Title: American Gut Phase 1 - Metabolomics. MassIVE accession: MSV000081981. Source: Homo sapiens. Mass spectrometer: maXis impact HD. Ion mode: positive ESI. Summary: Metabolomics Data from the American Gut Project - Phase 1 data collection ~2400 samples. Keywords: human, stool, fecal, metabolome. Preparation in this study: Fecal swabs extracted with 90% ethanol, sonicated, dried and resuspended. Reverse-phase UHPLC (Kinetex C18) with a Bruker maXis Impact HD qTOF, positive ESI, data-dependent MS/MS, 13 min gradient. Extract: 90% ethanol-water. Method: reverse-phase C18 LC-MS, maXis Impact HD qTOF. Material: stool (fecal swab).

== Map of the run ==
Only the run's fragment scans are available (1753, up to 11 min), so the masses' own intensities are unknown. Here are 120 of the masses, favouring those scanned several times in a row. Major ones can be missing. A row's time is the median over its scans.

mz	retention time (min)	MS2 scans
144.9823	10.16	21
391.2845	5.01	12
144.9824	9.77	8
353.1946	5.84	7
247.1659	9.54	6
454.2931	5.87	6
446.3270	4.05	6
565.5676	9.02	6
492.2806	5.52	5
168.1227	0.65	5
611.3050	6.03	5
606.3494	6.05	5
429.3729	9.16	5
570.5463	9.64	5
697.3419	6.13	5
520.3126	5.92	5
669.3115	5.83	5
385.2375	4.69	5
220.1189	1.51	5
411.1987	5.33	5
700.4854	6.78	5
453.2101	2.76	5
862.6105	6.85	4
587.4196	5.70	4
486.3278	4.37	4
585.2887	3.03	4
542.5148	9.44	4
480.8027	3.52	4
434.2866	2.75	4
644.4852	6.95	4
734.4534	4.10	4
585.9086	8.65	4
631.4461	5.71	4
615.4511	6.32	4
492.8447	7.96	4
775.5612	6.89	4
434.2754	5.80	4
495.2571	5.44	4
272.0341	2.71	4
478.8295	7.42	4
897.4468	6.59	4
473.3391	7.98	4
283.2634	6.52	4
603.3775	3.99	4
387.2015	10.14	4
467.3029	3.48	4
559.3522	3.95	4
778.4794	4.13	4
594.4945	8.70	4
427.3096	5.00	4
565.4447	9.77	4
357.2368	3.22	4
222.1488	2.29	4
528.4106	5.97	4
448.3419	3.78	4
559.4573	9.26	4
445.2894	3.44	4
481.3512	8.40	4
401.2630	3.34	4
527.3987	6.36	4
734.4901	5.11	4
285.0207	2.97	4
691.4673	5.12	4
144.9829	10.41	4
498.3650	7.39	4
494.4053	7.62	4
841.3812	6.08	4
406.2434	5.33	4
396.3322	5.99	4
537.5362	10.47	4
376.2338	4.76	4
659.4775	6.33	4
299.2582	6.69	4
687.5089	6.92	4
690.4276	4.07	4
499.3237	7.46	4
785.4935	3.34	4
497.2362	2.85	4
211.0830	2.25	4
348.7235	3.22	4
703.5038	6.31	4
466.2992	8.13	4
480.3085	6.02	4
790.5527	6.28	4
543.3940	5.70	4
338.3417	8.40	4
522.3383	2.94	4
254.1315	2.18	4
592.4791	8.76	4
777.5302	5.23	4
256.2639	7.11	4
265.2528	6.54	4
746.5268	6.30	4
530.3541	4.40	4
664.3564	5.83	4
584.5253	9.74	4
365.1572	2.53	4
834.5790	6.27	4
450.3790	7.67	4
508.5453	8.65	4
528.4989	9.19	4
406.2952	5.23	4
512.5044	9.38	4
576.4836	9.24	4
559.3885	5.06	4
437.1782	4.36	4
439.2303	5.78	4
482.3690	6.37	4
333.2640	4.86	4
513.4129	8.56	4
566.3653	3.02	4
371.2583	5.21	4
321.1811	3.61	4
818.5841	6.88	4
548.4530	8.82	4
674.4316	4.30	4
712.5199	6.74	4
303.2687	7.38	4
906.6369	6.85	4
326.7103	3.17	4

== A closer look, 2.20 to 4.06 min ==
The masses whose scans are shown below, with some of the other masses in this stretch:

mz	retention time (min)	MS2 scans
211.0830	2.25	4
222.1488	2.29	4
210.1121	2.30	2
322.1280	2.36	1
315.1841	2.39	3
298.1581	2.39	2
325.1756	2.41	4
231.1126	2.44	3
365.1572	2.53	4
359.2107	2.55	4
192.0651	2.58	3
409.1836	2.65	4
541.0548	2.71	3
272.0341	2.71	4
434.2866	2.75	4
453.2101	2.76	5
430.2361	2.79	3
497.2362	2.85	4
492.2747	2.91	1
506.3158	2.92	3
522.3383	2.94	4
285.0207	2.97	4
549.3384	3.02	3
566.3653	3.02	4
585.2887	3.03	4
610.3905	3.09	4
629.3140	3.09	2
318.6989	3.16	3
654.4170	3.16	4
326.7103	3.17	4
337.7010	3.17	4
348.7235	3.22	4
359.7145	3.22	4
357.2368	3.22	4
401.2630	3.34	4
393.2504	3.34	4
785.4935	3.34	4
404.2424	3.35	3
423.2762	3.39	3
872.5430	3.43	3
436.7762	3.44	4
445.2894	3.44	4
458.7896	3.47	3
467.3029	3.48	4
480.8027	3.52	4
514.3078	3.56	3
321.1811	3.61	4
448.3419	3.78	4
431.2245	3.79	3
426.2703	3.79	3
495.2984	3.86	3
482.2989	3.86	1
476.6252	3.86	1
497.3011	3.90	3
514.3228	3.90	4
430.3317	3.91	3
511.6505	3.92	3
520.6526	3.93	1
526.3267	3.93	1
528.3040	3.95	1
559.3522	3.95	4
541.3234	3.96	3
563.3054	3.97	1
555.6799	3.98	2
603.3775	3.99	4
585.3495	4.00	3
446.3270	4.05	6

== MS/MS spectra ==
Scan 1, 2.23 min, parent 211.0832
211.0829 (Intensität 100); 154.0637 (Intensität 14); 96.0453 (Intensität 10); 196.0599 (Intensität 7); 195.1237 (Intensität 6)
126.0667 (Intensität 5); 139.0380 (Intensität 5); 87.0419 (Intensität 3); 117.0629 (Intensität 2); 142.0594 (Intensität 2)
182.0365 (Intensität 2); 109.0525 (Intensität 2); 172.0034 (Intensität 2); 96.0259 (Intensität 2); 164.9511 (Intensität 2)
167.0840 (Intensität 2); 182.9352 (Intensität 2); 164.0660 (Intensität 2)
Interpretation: Ion formula C8H11N4O3+; adduct and structure open.

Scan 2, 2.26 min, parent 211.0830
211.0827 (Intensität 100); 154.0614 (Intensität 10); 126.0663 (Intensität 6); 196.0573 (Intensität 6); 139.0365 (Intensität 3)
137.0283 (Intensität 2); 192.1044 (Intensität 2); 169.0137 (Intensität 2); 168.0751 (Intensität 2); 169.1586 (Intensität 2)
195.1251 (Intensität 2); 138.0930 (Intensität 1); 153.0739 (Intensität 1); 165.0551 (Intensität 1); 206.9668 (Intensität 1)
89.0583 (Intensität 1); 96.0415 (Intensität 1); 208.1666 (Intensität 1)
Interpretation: Tentatively 1,3,7-trimethyluric acid, Cn1c(=O)c2c(nc(O)n2C)n(C)c1=O or a related isomer (C8H10N4O3, [M+H]+).

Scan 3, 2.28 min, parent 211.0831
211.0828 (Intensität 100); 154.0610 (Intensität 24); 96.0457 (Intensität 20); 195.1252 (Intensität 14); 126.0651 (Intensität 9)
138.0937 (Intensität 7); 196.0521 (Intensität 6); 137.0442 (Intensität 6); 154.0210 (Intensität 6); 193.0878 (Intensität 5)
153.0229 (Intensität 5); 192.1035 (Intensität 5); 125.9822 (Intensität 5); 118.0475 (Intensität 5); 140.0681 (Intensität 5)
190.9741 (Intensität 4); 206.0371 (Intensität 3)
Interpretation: Tentatively 1,3,7-trimethyluric acid, Cn1c(=O)c2c(nc(O)n2C)n(C)c1=O or a related isomer (C8H10N4O3, [M+H]+).

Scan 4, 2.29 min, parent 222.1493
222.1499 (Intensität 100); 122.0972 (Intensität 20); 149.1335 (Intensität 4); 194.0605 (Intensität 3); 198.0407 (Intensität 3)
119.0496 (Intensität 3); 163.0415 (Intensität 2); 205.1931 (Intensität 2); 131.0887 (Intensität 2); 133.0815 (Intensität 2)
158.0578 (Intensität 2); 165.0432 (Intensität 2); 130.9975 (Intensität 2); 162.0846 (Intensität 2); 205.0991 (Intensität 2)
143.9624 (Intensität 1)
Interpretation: Best ion formula, uncertain: C13H20NO2+. This scan alone may not settle the call.
Peaks: 119.0496 = C8H7O+; 122.0972 = C8H12N+; 222.1499 = C13H20NO2+ precursor

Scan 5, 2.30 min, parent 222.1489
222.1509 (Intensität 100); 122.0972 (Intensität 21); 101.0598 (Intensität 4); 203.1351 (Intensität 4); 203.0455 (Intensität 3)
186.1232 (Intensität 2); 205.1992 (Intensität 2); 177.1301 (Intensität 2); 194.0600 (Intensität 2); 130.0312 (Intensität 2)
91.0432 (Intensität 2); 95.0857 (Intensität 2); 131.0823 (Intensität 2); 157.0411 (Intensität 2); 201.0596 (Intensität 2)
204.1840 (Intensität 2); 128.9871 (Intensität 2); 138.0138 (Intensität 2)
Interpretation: Small ions: 101.0598 C5H9O2+, 95.0857 C7H11+.

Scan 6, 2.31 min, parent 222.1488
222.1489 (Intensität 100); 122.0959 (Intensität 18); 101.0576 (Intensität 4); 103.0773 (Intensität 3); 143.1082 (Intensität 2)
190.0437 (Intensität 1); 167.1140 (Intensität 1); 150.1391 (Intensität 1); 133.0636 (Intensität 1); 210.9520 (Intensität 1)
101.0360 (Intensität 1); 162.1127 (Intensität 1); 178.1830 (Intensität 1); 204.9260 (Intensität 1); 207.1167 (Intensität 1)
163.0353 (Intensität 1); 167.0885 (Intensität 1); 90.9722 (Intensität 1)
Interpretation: Best ion formula, uncertain: C13H20NO2+.
Peaks: 122.0959 = C8H12N+; 133.0636 = C9H9O+ loss of C4H11NO; 222.1489 = C13H20NO2+ precursor

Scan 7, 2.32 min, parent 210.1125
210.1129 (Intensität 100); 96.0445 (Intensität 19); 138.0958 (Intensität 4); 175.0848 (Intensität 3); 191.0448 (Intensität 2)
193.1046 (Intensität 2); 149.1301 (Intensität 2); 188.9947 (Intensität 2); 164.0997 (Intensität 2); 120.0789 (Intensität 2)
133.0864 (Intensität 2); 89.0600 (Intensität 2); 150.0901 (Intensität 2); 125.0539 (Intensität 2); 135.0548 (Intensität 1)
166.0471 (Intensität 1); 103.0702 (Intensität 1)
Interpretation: Likely formula C11H15NO3 ([M+H]+, ion C11H16NO3+).
Peaks: 96.0445 = C5H6NO+; 150.0901 = C9H12NO+ loss of C2H4O2; 210.1129 = C11H16NO3+ precursor

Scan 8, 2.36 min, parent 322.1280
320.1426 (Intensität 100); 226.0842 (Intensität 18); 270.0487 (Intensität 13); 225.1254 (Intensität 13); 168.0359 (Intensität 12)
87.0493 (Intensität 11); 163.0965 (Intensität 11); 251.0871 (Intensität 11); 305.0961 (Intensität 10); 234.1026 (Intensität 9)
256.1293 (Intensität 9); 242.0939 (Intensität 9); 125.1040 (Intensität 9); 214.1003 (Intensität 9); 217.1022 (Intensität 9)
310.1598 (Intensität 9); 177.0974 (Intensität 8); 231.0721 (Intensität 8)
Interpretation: Best ion formula, uncertain: C17H16N5O2+. This scan alone may not settle the call.

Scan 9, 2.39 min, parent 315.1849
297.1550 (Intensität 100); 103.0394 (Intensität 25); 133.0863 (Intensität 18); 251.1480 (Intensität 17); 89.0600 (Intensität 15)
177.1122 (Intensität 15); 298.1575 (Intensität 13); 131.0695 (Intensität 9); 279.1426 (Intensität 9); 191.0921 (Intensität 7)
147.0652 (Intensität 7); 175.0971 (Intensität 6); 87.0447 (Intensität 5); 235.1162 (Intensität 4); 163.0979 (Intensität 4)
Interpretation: Reads as magnesium adduct ion (MgC15H31O3S+).

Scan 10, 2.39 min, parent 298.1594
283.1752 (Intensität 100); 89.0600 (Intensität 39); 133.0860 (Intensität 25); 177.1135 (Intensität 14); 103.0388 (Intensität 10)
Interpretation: Small ions: 103.0388 C4H7O3+, 89.0600 C4H9O2+. Possible markers: 89.0600 (polyethylene glycol unit).

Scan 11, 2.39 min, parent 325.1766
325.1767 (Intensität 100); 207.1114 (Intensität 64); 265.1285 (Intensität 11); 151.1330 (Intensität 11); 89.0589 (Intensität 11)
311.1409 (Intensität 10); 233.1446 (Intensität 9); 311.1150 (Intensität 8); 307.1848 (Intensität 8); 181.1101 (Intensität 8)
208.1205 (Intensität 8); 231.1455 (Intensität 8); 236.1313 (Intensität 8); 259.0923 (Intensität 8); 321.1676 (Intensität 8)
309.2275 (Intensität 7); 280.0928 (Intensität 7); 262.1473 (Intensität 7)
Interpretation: Best ion formula, uncertain: C16H25N2O5+. This scan alone may not settle the call.

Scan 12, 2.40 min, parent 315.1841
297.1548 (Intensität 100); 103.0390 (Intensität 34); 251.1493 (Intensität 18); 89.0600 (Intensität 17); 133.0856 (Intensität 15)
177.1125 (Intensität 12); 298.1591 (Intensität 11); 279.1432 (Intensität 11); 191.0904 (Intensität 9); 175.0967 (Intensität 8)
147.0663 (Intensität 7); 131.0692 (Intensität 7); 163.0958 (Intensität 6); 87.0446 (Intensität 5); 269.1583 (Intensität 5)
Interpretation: Reads as magnesium adduct ion (MgC15H31O3S+).

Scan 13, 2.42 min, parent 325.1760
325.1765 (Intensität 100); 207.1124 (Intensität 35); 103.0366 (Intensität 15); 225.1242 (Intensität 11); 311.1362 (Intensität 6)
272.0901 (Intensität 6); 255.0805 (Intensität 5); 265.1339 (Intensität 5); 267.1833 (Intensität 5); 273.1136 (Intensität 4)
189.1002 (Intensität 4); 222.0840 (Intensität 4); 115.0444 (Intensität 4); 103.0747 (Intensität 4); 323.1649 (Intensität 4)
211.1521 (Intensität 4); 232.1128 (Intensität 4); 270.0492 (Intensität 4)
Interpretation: Best ion formula, uncertain: C16H25N2O5+. This scan alone may not settle the call.

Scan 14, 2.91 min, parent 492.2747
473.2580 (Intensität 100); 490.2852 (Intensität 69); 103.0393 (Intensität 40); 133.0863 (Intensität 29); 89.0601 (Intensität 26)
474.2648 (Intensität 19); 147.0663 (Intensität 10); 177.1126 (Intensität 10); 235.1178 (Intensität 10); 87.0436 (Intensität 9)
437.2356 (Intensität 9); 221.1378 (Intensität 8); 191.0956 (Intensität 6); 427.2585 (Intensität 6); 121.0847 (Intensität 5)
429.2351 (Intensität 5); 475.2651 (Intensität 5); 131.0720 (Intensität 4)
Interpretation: Losses from the precursor: H2O to 474.2648. Small ions: 103.0393 C4H7O3+, 89.0601 C4H9O2+, 87.0436 C4H7O2+. Possible markers: 89.0601 (polyethylene glycol unit).

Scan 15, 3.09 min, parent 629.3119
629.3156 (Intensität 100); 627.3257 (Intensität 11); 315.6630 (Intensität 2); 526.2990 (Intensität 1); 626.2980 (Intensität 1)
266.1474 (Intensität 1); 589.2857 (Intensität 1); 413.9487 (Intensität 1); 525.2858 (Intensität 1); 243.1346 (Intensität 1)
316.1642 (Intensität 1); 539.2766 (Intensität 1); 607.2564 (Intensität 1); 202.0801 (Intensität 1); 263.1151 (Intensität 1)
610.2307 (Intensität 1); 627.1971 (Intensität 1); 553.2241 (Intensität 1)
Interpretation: No confident match or formula.

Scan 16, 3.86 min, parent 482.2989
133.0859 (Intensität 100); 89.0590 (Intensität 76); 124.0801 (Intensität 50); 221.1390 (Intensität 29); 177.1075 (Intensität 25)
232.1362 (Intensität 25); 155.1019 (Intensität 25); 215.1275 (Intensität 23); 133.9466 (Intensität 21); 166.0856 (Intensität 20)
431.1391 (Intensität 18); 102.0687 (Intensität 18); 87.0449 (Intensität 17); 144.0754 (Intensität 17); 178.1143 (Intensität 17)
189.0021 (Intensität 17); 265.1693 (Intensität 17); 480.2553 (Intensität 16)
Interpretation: Small ions: 89.0590 C4H9O2+, 87.0449 C4H7O2+. Possible markers: 89.0590 (polyethylene glycol unit).

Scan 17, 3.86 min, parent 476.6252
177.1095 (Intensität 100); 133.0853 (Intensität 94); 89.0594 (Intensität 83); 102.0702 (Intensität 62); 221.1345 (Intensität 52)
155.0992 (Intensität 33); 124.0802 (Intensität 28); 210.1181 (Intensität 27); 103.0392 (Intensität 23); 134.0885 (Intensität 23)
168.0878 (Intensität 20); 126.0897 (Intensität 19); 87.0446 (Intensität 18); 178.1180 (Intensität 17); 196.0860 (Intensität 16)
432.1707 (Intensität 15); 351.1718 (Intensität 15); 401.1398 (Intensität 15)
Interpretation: Small ions: 103.0392 C4H7O3+, 89.0594 C4H9O2+, 87.0446 C4H7O2+. Possible markers: 89.0594 (polyethylene glycol unit).

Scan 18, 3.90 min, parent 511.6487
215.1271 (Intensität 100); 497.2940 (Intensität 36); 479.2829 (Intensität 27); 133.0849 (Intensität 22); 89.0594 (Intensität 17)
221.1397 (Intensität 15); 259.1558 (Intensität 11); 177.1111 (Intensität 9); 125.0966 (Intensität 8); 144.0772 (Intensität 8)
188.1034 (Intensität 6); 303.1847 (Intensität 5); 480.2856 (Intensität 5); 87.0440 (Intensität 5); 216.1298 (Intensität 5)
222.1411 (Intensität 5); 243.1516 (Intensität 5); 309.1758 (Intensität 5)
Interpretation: Small ions: 125.0966 C8H13O+, 89.0594 C4H9O2+, 87.0440 C4H7O2+. Possible markers: 89.0594 (polyethylene glycol unit).

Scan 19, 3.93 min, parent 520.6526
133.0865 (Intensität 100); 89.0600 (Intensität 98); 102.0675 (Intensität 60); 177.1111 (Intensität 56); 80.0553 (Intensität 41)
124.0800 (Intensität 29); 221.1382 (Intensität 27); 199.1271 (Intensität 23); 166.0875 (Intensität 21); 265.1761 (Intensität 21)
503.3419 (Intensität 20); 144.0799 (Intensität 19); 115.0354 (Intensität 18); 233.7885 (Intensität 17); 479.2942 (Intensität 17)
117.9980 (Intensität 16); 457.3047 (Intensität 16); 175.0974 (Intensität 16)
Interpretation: Small ions: 144.0799 C10H10N+, 89.0600 C4H9O2+. Possible markers: 89.0600 (polyethylene glycol unit).

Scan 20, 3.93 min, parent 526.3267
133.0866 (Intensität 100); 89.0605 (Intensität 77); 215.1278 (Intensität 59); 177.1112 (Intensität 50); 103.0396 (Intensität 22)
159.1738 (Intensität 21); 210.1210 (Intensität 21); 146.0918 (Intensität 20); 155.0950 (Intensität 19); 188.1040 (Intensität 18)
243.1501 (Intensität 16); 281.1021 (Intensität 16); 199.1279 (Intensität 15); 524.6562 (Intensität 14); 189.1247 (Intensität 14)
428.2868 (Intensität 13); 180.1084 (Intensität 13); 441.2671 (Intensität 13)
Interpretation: Small ions: 159.1738 C10H23O+, 146.0918 C5H12N3O2+, 103.0396 C4H7O3+, 89.0605 C4H9O2+. Possible markers: 89.0605 (polyethylene glycol unit).

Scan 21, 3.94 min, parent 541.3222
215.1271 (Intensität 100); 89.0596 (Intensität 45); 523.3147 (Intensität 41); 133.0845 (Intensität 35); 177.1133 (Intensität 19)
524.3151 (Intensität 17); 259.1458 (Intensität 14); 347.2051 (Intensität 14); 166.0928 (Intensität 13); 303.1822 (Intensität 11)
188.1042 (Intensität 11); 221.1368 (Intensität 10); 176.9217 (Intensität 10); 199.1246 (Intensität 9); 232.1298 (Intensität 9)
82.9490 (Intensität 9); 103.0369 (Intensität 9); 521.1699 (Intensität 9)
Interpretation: Likely formula C25H48O12 ([M+H]+, ion C25H49O12+). This scan alone may not settle the call.
Ranked candidates for C25H48O12 [M+H]+: O=C(O)CCCCCCCC(=O)OCCOCCOCCOCCOCCOCCOCCOCCO (in silico): 15%; not listed: 85%
Peaks: 89.0596 = C4H9O2+; 215.1271 = C11H19O4+; 221.1368 = C10H21O5+; 347.2051 = C17H31O7+

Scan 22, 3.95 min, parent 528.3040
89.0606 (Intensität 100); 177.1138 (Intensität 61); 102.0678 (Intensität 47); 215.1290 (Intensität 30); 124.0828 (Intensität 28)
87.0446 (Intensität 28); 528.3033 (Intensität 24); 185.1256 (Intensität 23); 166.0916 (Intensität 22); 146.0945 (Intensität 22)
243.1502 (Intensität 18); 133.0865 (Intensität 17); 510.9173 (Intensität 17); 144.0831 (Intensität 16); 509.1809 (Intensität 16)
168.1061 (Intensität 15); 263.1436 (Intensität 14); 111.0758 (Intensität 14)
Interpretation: Small ions: 87.0446 C4H7O2+.

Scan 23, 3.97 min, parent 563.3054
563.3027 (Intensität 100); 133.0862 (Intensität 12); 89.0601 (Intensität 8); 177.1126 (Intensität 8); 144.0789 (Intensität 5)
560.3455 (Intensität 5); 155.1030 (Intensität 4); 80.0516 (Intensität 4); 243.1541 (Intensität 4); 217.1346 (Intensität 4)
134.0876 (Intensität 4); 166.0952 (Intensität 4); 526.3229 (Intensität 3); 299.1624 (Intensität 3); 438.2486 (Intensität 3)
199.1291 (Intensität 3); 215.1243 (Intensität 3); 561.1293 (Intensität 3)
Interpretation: Elutes with scan 21, and together they fit one molecule, C25H48O12, as [M+H]+ there and [M+Na]+ here. That would make the ion C25H48NaO12+.

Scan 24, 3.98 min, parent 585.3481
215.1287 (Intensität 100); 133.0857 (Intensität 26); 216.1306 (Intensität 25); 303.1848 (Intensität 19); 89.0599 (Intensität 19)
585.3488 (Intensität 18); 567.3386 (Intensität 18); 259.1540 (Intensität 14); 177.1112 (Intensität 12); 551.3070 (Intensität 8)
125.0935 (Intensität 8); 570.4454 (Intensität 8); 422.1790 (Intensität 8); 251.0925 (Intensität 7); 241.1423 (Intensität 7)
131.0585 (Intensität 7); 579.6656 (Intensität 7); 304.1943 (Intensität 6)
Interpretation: Best ion formula, uncertain: C27H53O13+. This scan alone may not settle the call.

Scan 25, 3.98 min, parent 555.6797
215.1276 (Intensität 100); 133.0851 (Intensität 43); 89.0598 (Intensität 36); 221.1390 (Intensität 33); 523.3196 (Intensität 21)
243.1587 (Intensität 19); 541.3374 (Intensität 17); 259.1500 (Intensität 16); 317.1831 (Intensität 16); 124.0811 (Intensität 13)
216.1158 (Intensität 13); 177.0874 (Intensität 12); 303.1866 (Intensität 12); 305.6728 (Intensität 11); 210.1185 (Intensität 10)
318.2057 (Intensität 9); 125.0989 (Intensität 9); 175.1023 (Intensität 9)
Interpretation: Small ions: 89.0598 C4H9O2+. Possible markers: 89.0598 (polyethylene glycol unit).

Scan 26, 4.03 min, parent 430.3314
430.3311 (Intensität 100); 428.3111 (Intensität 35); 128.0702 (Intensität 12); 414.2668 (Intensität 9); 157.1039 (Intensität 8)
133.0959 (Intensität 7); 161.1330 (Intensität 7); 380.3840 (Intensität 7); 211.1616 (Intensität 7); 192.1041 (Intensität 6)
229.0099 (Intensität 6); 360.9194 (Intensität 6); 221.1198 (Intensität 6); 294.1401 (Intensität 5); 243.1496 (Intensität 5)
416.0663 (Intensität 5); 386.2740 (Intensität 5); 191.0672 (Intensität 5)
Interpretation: Best ion formula, uncertain: C27H44NO3+.

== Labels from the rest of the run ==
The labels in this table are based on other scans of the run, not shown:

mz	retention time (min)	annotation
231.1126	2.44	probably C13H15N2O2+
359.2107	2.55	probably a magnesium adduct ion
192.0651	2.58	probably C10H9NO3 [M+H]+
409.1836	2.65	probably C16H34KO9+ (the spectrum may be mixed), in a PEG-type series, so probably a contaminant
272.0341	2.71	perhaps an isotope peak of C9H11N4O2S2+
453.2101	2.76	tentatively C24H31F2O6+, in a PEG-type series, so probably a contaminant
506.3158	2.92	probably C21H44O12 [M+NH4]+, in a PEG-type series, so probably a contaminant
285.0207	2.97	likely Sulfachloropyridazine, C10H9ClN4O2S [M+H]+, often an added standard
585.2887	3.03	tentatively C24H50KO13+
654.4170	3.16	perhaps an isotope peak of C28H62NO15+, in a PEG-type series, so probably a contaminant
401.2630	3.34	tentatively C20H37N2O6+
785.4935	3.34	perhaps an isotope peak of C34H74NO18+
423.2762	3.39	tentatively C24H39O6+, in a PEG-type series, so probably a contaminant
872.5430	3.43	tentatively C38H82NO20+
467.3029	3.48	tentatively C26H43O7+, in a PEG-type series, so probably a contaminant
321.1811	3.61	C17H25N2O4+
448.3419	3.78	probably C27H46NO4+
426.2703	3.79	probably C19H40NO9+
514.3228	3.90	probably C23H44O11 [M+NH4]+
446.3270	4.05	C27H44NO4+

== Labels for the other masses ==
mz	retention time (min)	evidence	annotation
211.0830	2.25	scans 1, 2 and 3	tentatively 1,3,7-trimethyluric acid or an isomer, C8H10N4O3 [M+H]+
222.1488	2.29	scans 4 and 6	tentatively C13H20NO2+
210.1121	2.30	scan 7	probably C11H15NO3 [M+H]+
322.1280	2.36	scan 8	tentatively C17H16N5O2+
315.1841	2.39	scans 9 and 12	probably a magnesium adduct ion
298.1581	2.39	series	probably an ethoxylated polymer, in a series 44.026 Da apart in neutral mass
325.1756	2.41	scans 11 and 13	tentatively C16H25N2O5+
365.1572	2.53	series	probably an ethoxylated polymer, in a series 44.026 Da apart in neutral mass
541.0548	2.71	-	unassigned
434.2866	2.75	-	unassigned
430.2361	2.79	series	probably an ethoxylated polymer, in a series 44.026 Da apart in neutral mass
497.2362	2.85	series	probably an ethoxylated polymer, in a series 44.026 Da apart in neutral mass
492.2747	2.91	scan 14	unassigned
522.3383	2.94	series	probably an ethoxylated polymer, in a series 44.026 Da apart in neutral mass
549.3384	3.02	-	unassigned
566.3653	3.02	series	probably an ethoxylated polymer, in a series 44.026 Da apart in neutral mass
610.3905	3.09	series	probably an ethoxylated polymer, in a series 44.026 Da apart in neutral mass
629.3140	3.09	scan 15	unassigned
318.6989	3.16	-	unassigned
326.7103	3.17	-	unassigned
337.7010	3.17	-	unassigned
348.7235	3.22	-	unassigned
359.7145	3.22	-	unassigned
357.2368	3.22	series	probably an ethoxylated polymer, in a series 44.026 Da apart in neutral mass
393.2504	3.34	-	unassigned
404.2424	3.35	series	probably an ethoxylated polymer, in a series 44.026 Da apart in neutral mass
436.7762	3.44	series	probably an ethoxylated polymer, in a series 44.026 Da apart in neutral mass
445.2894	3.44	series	probably an ethoxylated polymer, in a series 44.026 Da apart in neutral mass
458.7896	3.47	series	probably an ethoxylated polymer, in a series 44.026 Da apart in neutral mass
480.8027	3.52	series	probably an ethoxylated polymer, in a series 44.026 Da apart in neutral mass
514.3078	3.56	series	probably an ethoxylated polymer, in a series 44.026 Da apart in neutral mass
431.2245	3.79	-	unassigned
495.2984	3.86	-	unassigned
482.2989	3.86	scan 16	unassigned
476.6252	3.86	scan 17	unassigned
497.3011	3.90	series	probably an ethoxylated polymer, in a series 44.026 Da apart in neutral mass
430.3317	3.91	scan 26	tentatively C27H44NO3+
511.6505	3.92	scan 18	unassigned
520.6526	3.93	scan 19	unassigned
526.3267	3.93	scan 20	unassigned
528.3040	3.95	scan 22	unassigned
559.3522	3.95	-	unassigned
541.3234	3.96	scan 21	probably C25H48O12 [M+H]+, in a PEG-type series, so probably a contaminant
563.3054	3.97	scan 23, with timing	probably [M+Na]+ of the molecule that gives 541.3234 (C25H48O12), in a PEG-type series, so probably a contaminant
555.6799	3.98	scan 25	unassigned
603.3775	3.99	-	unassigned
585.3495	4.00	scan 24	tentatively C27H53O13+, in a PEG-type series, so probably a contaminant

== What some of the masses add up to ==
- At 3.96 min, 2 masses probably come from one molecule, C25H48O12, in a PEG-type series, so probably a contaminant: 541.3234 [M+H]+ and 563.3054 [M+Na]+.